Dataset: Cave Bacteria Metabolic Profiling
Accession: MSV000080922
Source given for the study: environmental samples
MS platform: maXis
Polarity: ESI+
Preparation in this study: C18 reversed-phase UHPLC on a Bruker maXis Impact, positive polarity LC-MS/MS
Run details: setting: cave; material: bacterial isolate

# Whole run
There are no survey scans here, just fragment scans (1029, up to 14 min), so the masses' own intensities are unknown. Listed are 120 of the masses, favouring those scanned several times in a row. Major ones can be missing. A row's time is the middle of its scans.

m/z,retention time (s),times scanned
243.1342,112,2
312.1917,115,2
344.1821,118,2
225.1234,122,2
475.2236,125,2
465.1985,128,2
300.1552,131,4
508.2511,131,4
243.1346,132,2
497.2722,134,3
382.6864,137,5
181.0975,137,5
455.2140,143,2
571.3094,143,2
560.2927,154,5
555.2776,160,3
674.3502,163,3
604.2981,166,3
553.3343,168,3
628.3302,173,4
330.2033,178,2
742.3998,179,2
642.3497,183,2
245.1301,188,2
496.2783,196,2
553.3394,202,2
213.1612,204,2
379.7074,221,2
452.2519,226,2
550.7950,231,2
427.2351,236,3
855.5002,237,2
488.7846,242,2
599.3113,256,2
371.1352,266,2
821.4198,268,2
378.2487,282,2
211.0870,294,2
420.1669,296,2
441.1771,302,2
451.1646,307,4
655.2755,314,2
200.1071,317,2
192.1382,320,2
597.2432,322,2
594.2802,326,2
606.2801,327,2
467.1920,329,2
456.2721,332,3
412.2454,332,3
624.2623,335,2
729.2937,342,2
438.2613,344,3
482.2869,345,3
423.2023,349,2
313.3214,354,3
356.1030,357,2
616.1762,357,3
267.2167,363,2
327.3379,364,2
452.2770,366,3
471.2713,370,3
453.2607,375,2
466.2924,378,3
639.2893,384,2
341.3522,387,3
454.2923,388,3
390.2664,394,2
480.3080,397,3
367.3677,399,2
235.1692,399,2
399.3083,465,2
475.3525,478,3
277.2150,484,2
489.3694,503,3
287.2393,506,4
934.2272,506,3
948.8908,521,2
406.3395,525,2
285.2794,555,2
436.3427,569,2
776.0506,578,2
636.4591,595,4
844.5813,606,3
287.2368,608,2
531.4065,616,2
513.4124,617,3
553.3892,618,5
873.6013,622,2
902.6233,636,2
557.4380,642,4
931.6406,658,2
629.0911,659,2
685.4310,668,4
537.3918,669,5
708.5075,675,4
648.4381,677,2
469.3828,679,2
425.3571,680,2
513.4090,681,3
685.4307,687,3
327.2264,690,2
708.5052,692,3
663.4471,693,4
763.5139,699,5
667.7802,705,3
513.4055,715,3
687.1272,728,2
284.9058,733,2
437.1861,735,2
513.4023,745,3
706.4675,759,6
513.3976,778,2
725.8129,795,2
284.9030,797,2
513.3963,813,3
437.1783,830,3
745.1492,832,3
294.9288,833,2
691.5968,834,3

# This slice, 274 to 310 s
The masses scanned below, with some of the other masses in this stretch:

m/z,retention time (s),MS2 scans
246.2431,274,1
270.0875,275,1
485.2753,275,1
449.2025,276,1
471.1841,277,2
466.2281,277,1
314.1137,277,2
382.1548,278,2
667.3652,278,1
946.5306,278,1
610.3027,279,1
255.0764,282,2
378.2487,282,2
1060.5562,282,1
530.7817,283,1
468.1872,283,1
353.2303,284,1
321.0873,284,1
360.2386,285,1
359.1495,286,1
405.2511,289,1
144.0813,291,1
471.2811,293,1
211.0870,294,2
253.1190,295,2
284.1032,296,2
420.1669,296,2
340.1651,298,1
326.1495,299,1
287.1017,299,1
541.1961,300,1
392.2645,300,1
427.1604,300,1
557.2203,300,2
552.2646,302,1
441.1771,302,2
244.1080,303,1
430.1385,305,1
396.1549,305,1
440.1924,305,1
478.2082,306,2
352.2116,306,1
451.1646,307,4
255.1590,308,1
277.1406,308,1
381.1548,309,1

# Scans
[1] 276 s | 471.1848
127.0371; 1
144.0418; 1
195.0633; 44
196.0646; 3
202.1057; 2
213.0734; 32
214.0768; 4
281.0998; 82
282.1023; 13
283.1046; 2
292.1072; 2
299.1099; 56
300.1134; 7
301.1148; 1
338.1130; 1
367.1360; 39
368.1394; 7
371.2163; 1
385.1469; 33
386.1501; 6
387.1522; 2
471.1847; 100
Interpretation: Likely CC(O)CC(=O)OC(C)CC(=O)OC(C)CC(=O)OC(C)CC(=O)OC(C)CC(=O)O (C20H32O11, [M+Na]+). Confidence 0.77.
Ranked candidates for C20H32O11 [M+Na]+:
- CC(O)CC(=O)OC(C)CC(=O)OC(C)CC(=O)OC(C)CC(=O)OC(C)CC(=O)O: 0.77
- something else: 0.23

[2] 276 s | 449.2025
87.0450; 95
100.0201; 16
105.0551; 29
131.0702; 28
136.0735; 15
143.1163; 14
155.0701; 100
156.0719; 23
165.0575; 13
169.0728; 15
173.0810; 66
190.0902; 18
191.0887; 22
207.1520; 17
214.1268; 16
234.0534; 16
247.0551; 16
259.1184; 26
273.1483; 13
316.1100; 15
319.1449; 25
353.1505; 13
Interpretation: Elutes with scan 1, and the two masses fit one molecule, C20H32O11, as [M+Na]+ there and [M+H]+ here. That would make the ion C20H33O11+.
Peak formulas, by exact mass:
- 87.0450 = C4H7O2+
- 105.0551 = C4H9O3+
- 131.0702 = C6H11O3+
- 155.0701 = C8H11O3+
- 169.0728 = C5H13O6+
- 173.0810 = C8H13O4+
- 259.1184 = C12H19O6+
- 273.1483 = C17H21O3+
Ranked candidates for C20H32O11 [M+H]+:
- CC(O)CC(=O)OC(C)CC(=O)OC(C)CC(=O)OC(C)CC(=O)OC(C)CC(=O)O: 0.30
- CCC(O)C(=O)OC(CC)C(=O)OC(CC)C(=O)OC(CC)C(=O)OC(CC)C(=O)O: 0.08
- something else: 0.62

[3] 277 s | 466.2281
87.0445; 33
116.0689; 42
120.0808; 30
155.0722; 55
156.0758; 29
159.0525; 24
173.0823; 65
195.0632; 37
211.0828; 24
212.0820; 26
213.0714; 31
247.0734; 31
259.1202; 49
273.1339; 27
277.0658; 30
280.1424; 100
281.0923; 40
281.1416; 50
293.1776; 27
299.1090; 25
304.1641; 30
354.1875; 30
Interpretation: Comes out with scan 1, and together they fit one molecule, C20H32O11, as [M+Na]+ there and [M+NH4]+ here. Without that clue: Fragments with one fitting formula: 116.0689 C5H10NO2+, 87.0445 C4H7O2+.

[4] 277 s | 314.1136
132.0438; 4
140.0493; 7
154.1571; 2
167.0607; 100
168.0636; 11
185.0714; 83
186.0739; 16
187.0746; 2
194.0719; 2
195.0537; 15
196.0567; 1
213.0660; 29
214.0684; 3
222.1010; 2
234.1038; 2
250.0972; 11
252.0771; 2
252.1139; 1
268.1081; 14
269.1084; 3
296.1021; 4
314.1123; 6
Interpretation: Likely formula C16H15N3O4 ([M+H]+, ion C16H16N3O4+). Confidence 0.95.
Peak formulas, by exact mass:
- 132.0438 = C8H6NO+
- 140.0493 = C10H6N+
- 167.0607 = C11H7N2+
- 185.0714 = C11H9N2O+
- 195.0537 = C12H7N2O+
- 213.0660 = C12H9N2O2+
- 250.0972 = C15H12N3O+
- 268.1081 = C15H14N3O2+
- 296.1021 = C16H14N3O3+
- 314.1123 = precursor
Ranked candidates for C16H15N3O4 [M+H]+:
- CC(O)C(NC(=O)c1cc2c(cn1)[nH]c1ccccc12)C(=O)O: 0.52
- something else: 0.48

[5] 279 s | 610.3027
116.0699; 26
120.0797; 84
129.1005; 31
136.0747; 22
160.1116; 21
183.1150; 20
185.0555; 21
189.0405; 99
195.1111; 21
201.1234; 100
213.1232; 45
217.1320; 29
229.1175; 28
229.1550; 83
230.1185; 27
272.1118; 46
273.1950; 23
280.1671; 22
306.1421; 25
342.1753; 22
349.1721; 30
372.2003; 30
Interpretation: Fragments with one fitting formula: 116.0699 C5H10NO2+.

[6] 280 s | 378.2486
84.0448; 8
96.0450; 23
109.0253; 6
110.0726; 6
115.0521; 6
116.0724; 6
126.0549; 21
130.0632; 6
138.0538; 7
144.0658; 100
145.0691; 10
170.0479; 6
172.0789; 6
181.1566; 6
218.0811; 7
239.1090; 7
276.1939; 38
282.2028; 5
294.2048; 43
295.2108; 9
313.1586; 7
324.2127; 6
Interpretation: Ion formula probably C18H36NO7+. Confidence 0.59.
Peak formulas, by exact mass:
- 84.0448 = C4H6NO+
- 96.0450 = C5H6NO+
- 116.0724 = C5H10NO2+
- 126.0549 = C6H8NO2+
- 138.0538 = C7H8NO2+
- 144.0658 = C6H10NO3+
- 276.1939 = C17H26NO2+
- 294.2048 = C17H28NO3+
Ranked candidates for C18H35NO7 [M+H]+:
- CCCCCCCCCCC(O)C(=O)NC1C(O)OC(CO)C(O)C1O (in silico): 0.08
- CCCCCCCCCC(O)CC(=O)NC1C(O)OC(CO)C(O)C1O (in silico): 0.05
- CCCCCCCCCC(O)CC(=O)NC(C=O)C(O)C(O)C(O)CO: 0.03
- something else: 0.84

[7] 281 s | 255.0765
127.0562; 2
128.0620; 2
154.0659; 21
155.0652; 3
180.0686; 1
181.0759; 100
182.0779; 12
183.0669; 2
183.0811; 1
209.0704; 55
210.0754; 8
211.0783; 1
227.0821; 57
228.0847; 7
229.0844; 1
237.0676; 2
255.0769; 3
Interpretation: Likely formula C14H10N2O3 ([M+H]+, ion C14H11N2O3+). Confidence 1.00.
Peak formulas, by exact mass:
- 154.0659 = C11H8N+
- 181.0759 = C12H9N2+
- 209.0704 = C13H9N2O+
- 227.0821 = C13H11N2O2+
- 255.0769 = precursor
Ranked candidates for C14H10N2O3 [M+H]+:
- 9H-Pyrido(3,4-b)indole-3-carboxylic acid, 1-acetyl-, CC(=O)c1nc(C(=O)O)cc2c1[nH]c1ccccc12: 0.15
- O=C(O)c1cc2c([nH]c3ccccc32)c(C=CO)n1 (in silico): 0.10
- something else: 0.75

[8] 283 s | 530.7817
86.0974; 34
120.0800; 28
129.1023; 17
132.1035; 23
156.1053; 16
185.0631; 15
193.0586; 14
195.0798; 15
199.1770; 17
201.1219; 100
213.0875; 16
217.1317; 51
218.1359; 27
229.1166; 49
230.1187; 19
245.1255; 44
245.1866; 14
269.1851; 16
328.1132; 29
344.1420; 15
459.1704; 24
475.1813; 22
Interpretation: Fragments with one fitting formula: 132.1035 C6H14NO2+, 86.0974 C5H12N+. Commonly read as 86.0974 (leucine or isoleucine immonium), though other structures fit.

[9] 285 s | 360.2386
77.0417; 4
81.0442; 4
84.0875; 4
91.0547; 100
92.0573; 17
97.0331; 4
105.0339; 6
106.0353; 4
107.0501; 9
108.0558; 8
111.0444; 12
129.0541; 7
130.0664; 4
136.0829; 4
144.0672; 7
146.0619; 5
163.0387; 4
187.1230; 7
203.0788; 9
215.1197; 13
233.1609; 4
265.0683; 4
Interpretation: Ion formula probably C18H34NO6+. Another ion of the same compound would help confirm this. Confidence 0.78.
Peak formulas, by exact mass:
- 91.0547 = C7H7+
- 105.0339 = C7H5O+
- 107.0501 = C7H7O+
- 111.0444 = C6H7O2+
- 129.0541 = C6H9O3+
- 144.0672 = C6H10NO3+
- 146.0619 = C9H8NO+

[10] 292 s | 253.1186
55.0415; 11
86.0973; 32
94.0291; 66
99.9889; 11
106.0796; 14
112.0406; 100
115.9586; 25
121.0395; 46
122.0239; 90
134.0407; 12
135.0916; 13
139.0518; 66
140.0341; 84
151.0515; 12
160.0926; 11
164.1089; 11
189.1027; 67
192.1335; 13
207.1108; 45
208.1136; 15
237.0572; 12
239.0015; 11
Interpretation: Likely formula C12H16N2O4 ([M+H]+, ion C12H17N2O4+). Confidence 0.76.
Peak formulas, by exact mass:
- 86.0973 = C5H12N+
- 94.0291 = C5H4NO+
- 112.0406 = C5H6NO2+
- 121.0395 = C6H5N2O+
- 122.0239 = C6H4NO2+
- 135.0916 = C8H11N2+
- 139.0518 = C6H7N2O2+
- 140.0341 = C6H6NO3+
- 151.0515 = C7H7N2O2+
- 164.1089 = C10H14NO+
- 189.1027 = C11H13N2O+
- 207.1108 = C11H15N2O2+

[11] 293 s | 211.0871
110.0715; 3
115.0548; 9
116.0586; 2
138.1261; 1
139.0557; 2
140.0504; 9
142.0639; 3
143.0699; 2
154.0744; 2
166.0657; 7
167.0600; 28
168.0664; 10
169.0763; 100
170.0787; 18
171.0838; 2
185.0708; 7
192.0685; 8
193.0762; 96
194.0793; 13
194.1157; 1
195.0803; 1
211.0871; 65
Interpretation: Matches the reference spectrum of 1-acetyl beta carboline. Formula C13H10N2O, ion [M+H]+, structure CC(=O)c1nccc2c1[nH]c1ccccc12.
Peak formulas, by exact mass:
- 166.0657 = C12H8N+
- 167.0600 = C11H7N2+
- 169.0763 = C11H9N2+
- 185.0708 = C11H9N2O+
- 193.0762 = C13H9N2+
- 211.0871 = precursor

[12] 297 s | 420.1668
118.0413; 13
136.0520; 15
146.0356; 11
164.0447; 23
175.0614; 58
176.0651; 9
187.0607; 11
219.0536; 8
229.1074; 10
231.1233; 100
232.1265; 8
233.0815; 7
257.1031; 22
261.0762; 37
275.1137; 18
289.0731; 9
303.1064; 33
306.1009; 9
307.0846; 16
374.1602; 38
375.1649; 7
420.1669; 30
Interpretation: Likely formula C22H21N5O4 ([M+H]+, ion C22H22N5O4+). Confidence 0.80.
Peak formulas, by exact mass:
- 146.0356 = C7H4N3O+
- 164.0447 = C7H6N3O2+
- 175.0614 = C8H7N4O+
- 187.0607 = C9H7N4O+
- 229.1074 = C12H13N4O+
- 231.1233 = C12H15N4O+
- 257.1031 = C13H13N4O2+
- 261.0762 = C15H9N4O+
- 275.1137 = C13H15N4O3+
- 303.1064 = C14H15N4O4+
- 374.1602 = C21H20N5O2+
- 420.1669 = precursor

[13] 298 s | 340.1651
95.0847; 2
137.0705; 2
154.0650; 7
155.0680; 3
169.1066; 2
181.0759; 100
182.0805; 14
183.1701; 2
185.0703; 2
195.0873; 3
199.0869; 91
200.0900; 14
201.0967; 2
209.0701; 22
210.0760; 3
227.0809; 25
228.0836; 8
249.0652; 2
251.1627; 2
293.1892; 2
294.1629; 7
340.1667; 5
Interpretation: Likely formula C19H21N3O3 ([M+H]+, ion C19H22N3O3+). Confidence 0.91. Likely class: Harmala alkaloids.
Peak formulas, by exact mass:
- 154.0650 = C11H8N+
- 181.0759 = C12H9N2+
- 199.0869 = C12H11N2O+
- 209.0701 = C13H9N2O+
- 227.0809 = C13H11N2O2+
- 294.1629 = C18H20N3O+
- 340.1667 = precursor
Ranked candidates for C19H21N3O3 [M+H]+:
- CCC(C)C(NC(=O)c1cc2c([nH]c3ccccc32)c(C)n1)C(=O)O: 0.34
- Cc1nc(C(=O)NC(CC(C)C)C(=O)O)cc2c1[nH]c1ccccc12: 0.23
- something else: 0.43

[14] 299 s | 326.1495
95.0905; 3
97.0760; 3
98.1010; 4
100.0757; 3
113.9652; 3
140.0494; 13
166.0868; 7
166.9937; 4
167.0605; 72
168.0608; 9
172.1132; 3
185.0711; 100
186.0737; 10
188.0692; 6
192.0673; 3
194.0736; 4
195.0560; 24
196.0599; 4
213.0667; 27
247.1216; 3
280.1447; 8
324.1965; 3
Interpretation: Likely formula C18H19N3O3 ([M+H]+, ion C18H20N3O3+). Confidence 0.91.
Peak formulas, by exact mass:
- 140.0494 = C10H6N+
- 166.0868 = C9H12NO2+
- 167.0605 = C11H7N2+
- 185.0711 = C11H9N2O+
- 188.0692 = C11H10NO2+
- 195.0560 = C12H7N2O+
- 213.0667 = C12H9N2O2+
- 280.1447 = C17H18N3O+
Ranked candidates for C18H19N3O3 [M+H]+:
- CC(C)CC(NC(=O)c1cc2c(cn1)[nH]c1ccccc12)C(=O)O: 0.51
- CCC(C)C(NC(=O)c1cc2c(cn1)[nH]c1ccccc12)C(=O)O: 0.07
- something else: 0.42

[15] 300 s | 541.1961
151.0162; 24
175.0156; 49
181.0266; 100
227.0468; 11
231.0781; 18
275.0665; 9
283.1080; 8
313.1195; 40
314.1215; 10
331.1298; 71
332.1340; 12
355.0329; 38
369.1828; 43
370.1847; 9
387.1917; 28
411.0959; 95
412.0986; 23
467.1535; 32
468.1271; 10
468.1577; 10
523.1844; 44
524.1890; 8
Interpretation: Tentative formulas, best first: C31H29N2O7+ 0.28. Mass differences fit H2O to 523.1844.

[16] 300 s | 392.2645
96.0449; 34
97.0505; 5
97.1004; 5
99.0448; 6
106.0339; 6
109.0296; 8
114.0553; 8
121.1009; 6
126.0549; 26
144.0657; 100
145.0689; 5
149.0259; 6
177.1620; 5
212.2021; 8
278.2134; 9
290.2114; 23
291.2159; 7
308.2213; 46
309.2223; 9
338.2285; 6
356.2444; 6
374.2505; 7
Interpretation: Likely formula C19H37NO7 ([M+H]+, ion C19H38NO7+). Confidence 0.95.
Peak formulas, by exact mass:
- 96.0449 = C5H6NO+
- 97.1004 = C7H13+
- 99.0448 = C5H7O2+
- 109.0296 = C6H5O2+
- 114.0553 = C5H8NO2+
- 121.1009 = C9H13+
- 126.0549 = C6H8NO2+
- 144.0657 = C6H10NO3+
- 177.1620 = C13H21+
- 212.2021 = C13H26NO+
- 278.2134 = C17H28NO2+
- 290.2114 = C18H28NO2+
- 308.2213 = C18H30NO3+
- 356.2444 = C19H34NO5+
- 374.2505 = C19H36NO6+
Ranked candidates for C19H37NO7 [M+H]+:
- CCCCCCCCCCC(O)CC(=O)NC1C(O)OC(CO)C(O)C1O (in silico): 0.11
- CCCCCCCCCCCCOC(=O)NC1C(O)OC(CO)C(O)C1O: 0.04
- CCCCCCCCCCC(O)CC(=O)NC(C=O)C(O)C(O)C(O)CO (in silico): 0.03
- something else: 0.82

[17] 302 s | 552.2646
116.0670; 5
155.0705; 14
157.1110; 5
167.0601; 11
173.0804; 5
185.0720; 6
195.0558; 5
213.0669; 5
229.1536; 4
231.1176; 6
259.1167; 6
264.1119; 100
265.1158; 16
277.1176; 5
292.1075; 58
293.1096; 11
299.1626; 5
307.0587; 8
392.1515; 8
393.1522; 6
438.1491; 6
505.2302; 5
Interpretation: Likely CC(O)CC(=O)OC(C)CC(=O)OC(C)CC(=O)OC(C)CC(=O)OC(C)CC(=O)OC(C)CC(=O)O (C24H38O13, [M+NH4]+). Another ion of the same compound would help confirm this. Confidence 0.74.
Peak formulas, by exact mass:
- 155.0705 = C8H11O3+
- 173.0804 = C8H13O4+
- 231.1176 = C18H15+
- 259.1167 = C12H19O6+
- 299.1626 = C19H23O3+
- 505.2302 = C23H37O12+

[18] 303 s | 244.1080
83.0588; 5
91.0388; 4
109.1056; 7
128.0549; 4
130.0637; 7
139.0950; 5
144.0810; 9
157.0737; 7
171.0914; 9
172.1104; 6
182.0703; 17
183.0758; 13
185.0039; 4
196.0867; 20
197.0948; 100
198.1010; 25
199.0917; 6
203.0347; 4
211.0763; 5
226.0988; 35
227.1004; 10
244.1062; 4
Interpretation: Likely formula C13H13N3O2 ([M+H]+, ion C13H14N3O2+). Confidence 0.75.
Peak formulas, by exact mass:
- 83.0588 = C4H7N2+
- 130.0637 = C9H8N+
- 144.0810 = C10H10N+
- 171.0914 = C11H11N2+
- 172.1104 = C12H14N+
- 182.0703 = C11H8N3+
- 196.0867 = C12H10N3+
- 226.0988 = C13H12N3O+
- 244.1062 = precursor

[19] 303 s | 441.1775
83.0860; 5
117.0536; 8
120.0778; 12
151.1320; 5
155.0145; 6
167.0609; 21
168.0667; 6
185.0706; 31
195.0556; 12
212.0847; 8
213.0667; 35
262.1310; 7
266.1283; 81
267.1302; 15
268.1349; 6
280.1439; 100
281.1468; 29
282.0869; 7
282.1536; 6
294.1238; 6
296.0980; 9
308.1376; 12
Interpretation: Likely formula C22H24N4O6 ([M+H]+, ion C22H25N4O6+). Confidence 0.94. Likely class: Carboxylic acids and derivatives.
Peak formulas, by exact mass:
- 83.0860 = C6H11+
- 117.0536 = C5H9O3+
- 120.0778 = C3H10N3O2+
- 167.0609 = C11H7N2+
- 185.0706 = C11H9N2O+
- 195.0556 = C12H7N2O+
- 213.0667 = C12H9N2O2+
- 266.1283 = C16H16N3O+
- 280.1439 = C17H18N3O+
- 282.0869 = C15H12N3O3+
- 294.1238 = C17H16N3O2+
- 308.1376 = C18H18N3O2+

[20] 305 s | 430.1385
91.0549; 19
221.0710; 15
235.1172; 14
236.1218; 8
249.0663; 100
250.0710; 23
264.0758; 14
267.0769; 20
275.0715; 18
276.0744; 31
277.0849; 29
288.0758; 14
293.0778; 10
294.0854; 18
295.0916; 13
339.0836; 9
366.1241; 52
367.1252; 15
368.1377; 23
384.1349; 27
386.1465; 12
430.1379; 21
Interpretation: Ion formula probably C24H20N3O5+. Confidence 0.75.
Peak formulas, by exact mass:
- 91.0549 = C7H7+
- 221.0710 = C14H9N2O+
- 249.0663 = C15H9N2O2+
- 264.0758 = C15H10N3O2+
- 267.0769 = C15H11N2O3+
- 275.0715 = C18H11O3+
- 288.0758 = C17H10N3O2+
- 293.0778 = C18H13O4+
- 294.0854 = C16H12N3O3+
- 366.1241 = C23H16N3O2+
- 368.1377 = C23H18N3O2+
- 384.1349 = C23H18N3O3+
- 386.1465 = C23H20N3O3+
- 430.1379 = precursor

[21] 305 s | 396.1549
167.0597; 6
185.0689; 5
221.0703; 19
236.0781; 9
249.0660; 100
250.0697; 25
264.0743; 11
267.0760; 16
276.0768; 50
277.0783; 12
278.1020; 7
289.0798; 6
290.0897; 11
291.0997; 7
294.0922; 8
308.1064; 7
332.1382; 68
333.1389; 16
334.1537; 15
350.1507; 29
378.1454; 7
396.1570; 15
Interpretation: Ion formula probably C21H22N3O5+. Confidence 0.57.
Peak formulas, by exact mass:
- 167.0597 = C11H7N2+
- 221.0703 = C14H9N2O+
- 249.0660 = C15H9N2O2+
- 267.0760 = C15H11N2O3+
- 276.0768 = C16H10N3O2+
- 278.1020 = C14H16NO5+
- 289.0798 = C14H13N2O5+
- 308.1064 = C17H14N3O3+
- 332.1382 = C20H18N3O2+
- 334.1537 = C20H20N3O2+
- 350.1507 = C20H20N3O3+
- 378.1454 = C21H20N3O4+
- 396.1570 = precursor

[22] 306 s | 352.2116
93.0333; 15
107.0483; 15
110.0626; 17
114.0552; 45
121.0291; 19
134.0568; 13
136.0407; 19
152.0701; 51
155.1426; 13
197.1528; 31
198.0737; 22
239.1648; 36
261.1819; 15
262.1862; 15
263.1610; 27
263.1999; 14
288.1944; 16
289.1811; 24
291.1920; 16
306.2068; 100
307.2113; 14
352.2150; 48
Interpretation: Ion formula probably C19H30NO5+. Confidence 0.83.
Peak formulas, by exact mass:
- 93.0333 = C6H5O+
- 107.0483 = C7H7O+
- 114.0552 = C5H8NO2+
- 121.0291 = C7H5O2+
- 136.0407 = C7H6NO2+
- 152.0701 = C8H10NO2+
- 155.1426 = C10H19O+
- 197.1528 = C12H21O2+
- 239.1648 = C14H23O3+
- 263.1999 = C17H27O2+
- 288.1944 = C18H26NO2+
- 289.1811 = C18H25O3+
- 306.2068 = C18H28NO3+
- 352.2150 = precursor

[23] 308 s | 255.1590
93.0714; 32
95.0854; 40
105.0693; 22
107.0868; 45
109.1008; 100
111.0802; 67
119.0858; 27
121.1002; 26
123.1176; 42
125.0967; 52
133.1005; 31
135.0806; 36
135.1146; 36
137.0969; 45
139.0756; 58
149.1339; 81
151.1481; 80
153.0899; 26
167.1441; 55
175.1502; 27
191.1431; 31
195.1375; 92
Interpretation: The ion is C14H23O4+. Confidence 1.00.
Peak formulas, by exact mass:
- 93.0714 = C7H9+
- 95.0854 = C7H11+
- 105.0693 = C8H9+
- 107.0868 = C8H11+
- 109.1008 = C8H13+
- 111.0802 = C7H11O+
- 119.0858 = C9H11+
- 121.1002 = C9H13+
- 123.1176 = C9H15+
- 125.0967 = C8H13O+
- 133.1005 = C10H13+
- 135.0806 = C9H11O+
- 137.0969 = C9H13O+
- 139.0756 = C8H11O2+
- 149.1339 = C11H17+
- 151.1481 = C11H19+
- 153.0899 = C9H13O2+
- 167.1441 = C11H19O+
- 175.1502 = C13H19+
- 191.1431 = C13H19O+
- 195.1375 = C12H19O2+

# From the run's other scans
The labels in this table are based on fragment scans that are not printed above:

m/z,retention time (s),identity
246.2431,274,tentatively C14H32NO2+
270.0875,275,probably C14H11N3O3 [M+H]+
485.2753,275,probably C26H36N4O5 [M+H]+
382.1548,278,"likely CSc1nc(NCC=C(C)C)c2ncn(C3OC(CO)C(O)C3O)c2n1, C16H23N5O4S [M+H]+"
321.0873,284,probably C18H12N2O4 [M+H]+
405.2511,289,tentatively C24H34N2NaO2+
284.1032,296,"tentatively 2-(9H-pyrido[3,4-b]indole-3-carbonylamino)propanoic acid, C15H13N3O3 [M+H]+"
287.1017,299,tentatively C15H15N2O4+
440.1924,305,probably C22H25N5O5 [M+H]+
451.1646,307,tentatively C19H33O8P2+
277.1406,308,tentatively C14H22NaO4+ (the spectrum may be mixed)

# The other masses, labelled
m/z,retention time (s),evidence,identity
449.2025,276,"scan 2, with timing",probably [M+H]+ of the molecule that gives 471.1841 (C20H32O11)
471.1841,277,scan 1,"likely CC(O)CC(=O)OC(C)CC(=O)OC(C)CC(=O)OC(C)CC(=O)OC(C)CC(=O)O, C20H32O11 [M+Na]+"
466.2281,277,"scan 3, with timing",probably [M+NH4]+ of the molecule that gives 471.1841 (C20H32O11)
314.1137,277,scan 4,probably C16H15N3O4 [M+H]+
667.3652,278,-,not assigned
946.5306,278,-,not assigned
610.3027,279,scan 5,not assigned
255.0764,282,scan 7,probably C14H10N2O3 [M+H]+
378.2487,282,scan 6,tentatively C18H36NO7+
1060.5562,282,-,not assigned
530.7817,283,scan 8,not assigned
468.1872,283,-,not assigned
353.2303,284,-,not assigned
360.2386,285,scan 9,tentatively C18H34NO6+
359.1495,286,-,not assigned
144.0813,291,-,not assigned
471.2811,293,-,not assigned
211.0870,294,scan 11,"putatively 1-acetyl beta carboline, C13H10N2O [M+H]+"
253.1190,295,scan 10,probably C12H16N2O4 [M+H]+
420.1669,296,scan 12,probably C22H21N5O4 [M+H]+
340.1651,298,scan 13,probably C19H21N3O3 [M+H]+
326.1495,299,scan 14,probably C18H19N3O3 [M+H]+
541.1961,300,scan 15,not assigned
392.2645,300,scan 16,probably C19H37NO7 [M+H]+
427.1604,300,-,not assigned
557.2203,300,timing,"probably [M+Na]+ of the molecule that gives 552.2646 (C24H38O13), usually a lab contaminant"
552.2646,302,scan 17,"likely CC(O)CC(=O)OC(C)CC(=O)OC(C)CC(=O)OC(C)CC(=O)OC(C)CC(=O)OC(C)CC(=O)O, C24H38O13 [M+NH4]+, usually a lab contaminant"
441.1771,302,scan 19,probably C22H24N4O6 [M+H]+
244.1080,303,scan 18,probably C13H13N3O2 [M+H]+
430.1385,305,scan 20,tentatively C24H20N3O5+
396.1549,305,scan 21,tentatively C21H22N3O5+
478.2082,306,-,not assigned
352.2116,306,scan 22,tentatively C19H30NO5+
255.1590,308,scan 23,C14H23O4+
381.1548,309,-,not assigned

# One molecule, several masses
- At 277 s, 3 masses probably come from one molecule, likely CC(O)CC(=O)OC(C)CC(=O)OC(C)CC(=O)OC(C)CC(=O)OC(C)CC(=O)O (C20H32O11): 471.1841 [M+Na]+, 449.2025 [M+H]+ and 466.2281 [M+NH4]+.
- At 302 s, 2 masses probably come from one molecule, likely CC(O)CC(=O)OC(C)CC(=O)OC(C)CC(=O)OC(C)CC(=O)OC(C)CC(=O)OC(C)CC(=O)O (C24H38O13), usually a lab contaminant: 552.2646 [M+NH4]+ and 557.2203 [M+Na]+.